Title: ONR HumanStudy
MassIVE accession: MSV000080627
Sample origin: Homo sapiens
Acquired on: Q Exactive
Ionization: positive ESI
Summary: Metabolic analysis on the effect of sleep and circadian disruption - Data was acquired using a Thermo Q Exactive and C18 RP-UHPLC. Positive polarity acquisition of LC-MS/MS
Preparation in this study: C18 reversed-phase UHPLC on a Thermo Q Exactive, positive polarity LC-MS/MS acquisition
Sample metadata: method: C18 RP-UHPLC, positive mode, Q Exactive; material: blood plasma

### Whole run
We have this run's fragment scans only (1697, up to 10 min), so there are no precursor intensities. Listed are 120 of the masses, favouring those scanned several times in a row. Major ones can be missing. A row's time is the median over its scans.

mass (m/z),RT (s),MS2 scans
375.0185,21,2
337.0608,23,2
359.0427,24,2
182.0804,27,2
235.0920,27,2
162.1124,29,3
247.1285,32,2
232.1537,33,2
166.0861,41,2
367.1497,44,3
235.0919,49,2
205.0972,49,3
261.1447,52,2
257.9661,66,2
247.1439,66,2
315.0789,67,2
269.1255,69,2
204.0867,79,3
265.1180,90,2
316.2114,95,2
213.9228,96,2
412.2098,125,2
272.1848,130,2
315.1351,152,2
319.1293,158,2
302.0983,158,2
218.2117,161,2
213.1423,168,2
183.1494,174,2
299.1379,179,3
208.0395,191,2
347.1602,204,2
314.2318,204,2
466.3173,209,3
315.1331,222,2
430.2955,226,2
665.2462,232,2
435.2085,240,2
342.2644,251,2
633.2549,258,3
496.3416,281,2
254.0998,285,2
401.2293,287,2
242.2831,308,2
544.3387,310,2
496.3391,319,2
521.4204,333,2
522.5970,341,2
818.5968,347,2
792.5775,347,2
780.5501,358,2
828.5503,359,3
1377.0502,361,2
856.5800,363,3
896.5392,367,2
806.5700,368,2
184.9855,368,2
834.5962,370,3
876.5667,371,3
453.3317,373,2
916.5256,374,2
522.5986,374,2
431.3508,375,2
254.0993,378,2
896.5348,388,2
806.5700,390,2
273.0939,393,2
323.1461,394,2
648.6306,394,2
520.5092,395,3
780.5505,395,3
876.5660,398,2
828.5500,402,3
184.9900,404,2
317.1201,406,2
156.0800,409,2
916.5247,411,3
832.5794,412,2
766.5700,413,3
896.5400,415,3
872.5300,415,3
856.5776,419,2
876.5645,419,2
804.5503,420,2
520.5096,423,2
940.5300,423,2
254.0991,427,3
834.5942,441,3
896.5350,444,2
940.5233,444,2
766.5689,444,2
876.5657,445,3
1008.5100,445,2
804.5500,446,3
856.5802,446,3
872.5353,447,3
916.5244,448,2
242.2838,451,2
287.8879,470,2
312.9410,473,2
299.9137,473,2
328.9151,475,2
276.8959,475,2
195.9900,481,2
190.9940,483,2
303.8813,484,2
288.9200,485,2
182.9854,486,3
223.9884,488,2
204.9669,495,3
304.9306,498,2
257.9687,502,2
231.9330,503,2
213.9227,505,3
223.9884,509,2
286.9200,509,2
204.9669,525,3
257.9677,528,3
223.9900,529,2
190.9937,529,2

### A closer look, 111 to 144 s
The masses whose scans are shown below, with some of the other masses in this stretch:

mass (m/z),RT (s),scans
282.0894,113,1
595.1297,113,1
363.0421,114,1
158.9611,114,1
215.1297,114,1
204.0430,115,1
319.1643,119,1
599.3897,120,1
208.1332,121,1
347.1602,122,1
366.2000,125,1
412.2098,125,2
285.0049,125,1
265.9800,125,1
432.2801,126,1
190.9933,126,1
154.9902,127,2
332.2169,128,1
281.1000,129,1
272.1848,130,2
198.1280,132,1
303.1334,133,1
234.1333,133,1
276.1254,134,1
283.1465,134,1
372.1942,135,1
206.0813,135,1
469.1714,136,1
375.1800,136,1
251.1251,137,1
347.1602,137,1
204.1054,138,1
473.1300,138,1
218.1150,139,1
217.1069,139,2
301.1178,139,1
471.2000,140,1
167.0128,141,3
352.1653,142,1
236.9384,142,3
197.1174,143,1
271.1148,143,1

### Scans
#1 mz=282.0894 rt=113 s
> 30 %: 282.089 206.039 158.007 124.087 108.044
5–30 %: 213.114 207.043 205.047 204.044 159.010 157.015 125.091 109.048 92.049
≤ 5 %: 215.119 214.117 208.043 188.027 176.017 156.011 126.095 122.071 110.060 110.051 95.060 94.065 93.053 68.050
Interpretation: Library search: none. Formula candidates: C12H16N3O3S+ 0.12. Small ions: 92.049 C6H6N+.

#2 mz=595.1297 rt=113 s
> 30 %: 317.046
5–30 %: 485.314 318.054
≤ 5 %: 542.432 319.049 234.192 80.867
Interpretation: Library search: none. Formula candidates: C26H27O16+ 0.63. If right, neutral C26H26O16, [M+H]+.

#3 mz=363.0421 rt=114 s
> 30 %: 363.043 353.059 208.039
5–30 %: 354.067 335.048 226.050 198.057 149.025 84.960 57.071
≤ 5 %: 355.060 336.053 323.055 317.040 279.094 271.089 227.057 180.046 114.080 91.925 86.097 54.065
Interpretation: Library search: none. Formula: undetermined. Precursor loses CO to 335.048. Small ions: 57.071 C4H9+.

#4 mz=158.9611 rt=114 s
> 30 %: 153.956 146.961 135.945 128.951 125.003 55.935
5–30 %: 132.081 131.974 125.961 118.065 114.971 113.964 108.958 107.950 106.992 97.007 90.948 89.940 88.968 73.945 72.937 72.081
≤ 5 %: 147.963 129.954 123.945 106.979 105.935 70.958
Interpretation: Reads as inorganic or metal-containing ion. Confidence 0.80.

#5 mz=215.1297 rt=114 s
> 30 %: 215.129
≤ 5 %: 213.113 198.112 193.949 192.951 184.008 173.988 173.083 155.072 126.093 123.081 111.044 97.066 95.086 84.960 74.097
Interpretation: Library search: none. Formula: undetermined. Precursor loses C3H6 to 173.083. Small ions: 123.081 C8H11O+, 111.044 C6H7O2+, 97.066 C6H9O+, 95.086 C7H11+, 74.097 C4H12N+.

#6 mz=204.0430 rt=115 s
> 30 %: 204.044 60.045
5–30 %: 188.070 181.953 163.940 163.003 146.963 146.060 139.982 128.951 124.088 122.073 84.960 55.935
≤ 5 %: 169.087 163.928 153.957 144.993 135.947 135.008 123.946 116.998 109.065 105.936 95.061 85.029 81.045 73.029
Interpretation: Reads as inorganic or metal-containing ion. This scan alone may not settle the call. Confidence 0.77.

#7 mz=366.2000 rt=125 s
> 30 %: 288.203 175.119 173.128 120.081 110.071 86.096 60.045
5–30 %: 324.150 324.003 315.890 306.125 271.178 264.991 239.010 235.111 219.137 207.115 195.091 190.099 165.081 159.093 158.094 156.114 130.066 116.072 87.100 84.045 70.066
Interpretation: Ion formula probably C18H28N3O5+. Confidence 0.66.
Candidates for C18H27N3O5 [M+H]+, with the chance of each: Ser-Leu-Phe, CC(C)CC(NC(=O)C(N)CO)C(=O)NC(Cc1ccccc1)C(=O)O: 20%; Leu-Ser-Phe, CC(C)CC(N)C(=O)NC(CO)C(=O)NC(Cc1ccccc1)C(=O)O: 15%; Ser-Ile-Phe, CCC(C)C(NC(=O)C(N)CO)C(=O)NC(Cc1ccccc1)C(=O)O: 6%; Phe-Ser-Ile, CCC(C)C(NC(=O)C(CO)NC(=O)C(N)Cc1ccccc1)C(=O)O: 4%; Leu-Phe-Ser, CC(C)CC(N)C(=O)NC(Cc1ccccc1)C(=O)NC(CO)C(=O)O: 4%; something else: 51%

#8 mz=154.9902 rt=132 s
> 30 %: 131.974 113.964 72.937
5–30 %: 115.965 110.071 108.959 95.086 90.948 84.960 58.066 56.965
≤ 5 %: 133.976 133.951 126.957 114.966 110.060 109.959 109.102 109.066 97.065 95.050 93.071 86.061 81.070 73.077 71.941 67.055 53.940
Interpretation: Reads as inorganic or metal-containing ion. Confidence 0.80.

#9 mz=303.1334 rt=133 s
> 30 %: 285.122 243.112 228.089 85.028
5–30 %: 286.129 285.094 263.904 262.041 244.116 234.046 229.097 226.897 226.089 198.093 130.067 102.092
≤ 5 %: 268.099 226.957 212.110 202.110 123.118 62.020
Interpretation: Ion formula probably C19H20NaO2+. Possibly formed in the source.

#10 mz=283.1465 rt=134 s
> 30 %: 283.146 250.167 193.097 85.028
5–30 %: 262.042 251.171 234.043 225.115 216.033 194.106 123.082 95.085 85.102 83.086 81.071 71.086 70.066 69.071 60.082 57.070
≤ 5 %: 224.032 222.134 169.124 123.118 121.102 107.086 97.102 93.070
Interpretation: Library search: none. Formula candidates: C14H23N2O2S+ 0.10. Small ions: 95.085 C7H11+, 85.028 C4H5O2+, 81.071 C6H9+, 70.066 C4H8N+, 60.082 C3H10N+.

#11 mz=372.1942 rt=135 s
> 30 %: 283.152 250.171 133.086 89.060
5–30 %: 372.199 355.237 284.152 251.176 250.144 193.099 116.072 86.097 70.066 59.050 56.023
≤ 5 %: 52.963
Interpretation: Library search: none. Formula candidates: C17H30N3O4S+ 0.15. Small ions: 89.060 C4H9O2+, 86.097 C5H12N+, 70.066 C4H8N+, 59.050 C3H7O+.

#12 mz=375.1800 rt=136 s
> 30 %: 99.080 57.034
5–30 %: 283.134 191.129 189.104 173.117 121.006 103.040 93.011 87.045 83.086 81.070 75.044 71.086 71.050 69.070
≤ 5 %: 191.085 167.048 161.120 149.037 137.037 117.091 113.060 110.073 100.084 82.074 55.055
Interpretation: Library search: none. Formula: undetermined. Small ions: 83.086 C6H11+, 81.070 C6H9+, 75.044 C3H7O2+, 69.070 C5H9+, 57.034 C3H5O+.

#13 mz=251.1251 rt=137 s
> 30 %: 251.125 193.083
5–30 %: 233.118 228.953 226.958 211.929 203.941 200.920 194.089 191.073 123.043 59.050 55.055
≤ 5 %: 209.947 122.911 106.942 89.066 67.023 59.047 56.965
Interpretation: Assigned ions: 193.083 C9H14NaO3+, 59.050 C3H7O+. Ion formula probably C12H20NaO4+. Confidence 0.80.

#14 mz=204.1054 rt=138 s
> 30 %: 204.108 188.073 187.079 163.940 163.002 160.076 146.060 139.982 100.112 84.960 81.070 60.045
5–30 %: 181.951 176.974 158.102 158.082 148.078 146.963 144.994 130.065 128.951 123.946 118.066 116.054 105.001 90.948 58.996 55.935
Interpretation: Composition C9H18NO2S+; not identified further. This scan alone may not settle the call.

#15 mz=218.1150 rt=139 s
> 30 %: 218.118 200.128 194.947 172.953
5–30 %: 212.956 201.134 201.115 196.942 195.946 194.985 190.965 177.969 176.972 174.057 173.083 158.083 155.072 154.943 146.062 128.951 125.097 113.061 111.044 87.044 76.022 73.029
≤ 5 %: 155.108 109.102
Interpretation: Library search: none. Formula: undetermined. Small ions: 125.097 C8H13O+, 87.044 C4H7O2+, 73.029 C3H5O2+.

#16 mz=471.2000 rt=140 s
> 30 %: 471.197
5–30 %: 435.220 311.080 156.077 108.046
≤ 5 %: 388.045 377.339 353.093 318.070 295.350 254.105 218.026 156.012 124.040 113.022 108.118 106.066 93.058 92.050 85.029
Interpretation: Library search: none. Formula: undetermined. Small ions: 124.040 C6H6NO2+, 108.046 C6H6NO+, 92.050 C6H6N+, 85.029 C4H5O2+.

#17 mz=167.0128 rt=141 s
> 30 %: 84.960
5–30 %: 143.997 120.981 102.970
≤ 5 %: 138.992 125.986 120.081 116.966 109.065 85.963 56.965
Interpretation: Reads as inorganic or metal-containing ion. Confidence 0.80.

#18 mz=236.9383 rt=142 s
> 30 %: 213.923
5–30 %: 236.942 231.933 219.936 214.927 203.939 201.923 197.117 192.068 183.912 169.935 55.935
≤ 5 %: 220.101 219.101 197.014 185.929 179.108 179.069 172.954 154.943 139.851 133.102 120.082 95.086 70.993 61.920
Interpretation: Reads as inorganic or metal-containing ion. Confidence 0.80.

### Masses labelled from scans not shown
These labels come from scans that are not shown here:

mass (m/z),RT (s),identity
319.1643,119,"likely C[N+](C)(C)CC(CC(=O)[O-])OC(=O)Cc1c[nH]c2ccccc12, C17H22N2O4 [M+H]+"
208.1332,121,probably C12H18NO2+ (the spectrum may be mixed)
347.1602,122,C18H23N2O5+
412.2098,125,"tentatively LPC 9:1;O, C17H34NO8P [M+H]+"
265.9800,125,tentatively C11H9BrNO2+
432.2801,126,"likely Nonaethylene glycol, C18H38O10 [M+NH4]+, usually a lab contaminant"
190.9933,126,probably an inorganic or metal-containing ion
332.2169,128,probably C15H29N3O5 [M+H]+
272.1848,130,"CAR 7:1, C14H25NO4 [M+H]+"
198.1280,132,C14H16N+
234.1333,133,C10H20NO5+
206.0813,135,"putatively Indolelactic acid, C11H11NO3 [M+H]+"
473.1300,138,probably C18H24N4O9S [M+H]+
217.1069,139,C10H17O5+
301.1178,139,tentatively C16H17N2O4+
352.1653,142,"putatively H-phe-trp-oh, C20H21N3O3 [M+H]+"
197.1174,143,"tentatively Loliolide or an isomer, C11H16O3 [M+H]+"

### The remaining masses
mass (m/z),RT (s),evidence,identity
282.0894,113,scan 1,unknown
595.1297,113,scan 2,unknown
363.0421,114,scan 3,unknown
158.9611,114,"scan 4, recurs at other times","probably an inorganic or metal-containing ion (perhaps background, or a peak's tail)"
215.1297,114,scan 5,unknown
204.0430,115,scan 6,probably an inorganic or metal-containing ion
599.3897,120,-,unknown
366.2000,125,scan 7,tentatively C18H28N3O5+
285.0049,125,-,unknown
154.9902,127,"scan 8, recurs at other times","probably an inorganic or metal-containing ion (perhaps background, or a peak's tail)"
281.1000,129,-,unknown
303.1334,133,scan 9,tentatively C19H20NaO2+
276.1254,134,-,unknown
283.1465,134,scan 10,unknown
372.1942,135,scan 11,unknown
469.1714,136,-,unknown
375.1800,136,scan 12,unknown
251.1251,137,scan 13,tentatively C12H20NaO4+
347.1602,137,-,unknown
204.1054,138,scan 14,probably C9H18NO2S+
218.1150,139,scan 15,unknown
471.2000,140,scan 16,unknown
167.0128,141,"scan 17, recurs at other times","probably an inorganic or metal-containing ion (perhaps background, or a peak's tail)"
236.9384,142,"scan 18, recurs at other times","probably an inorganic or metal-containing ion (perhaps background, or a peak's tail)"
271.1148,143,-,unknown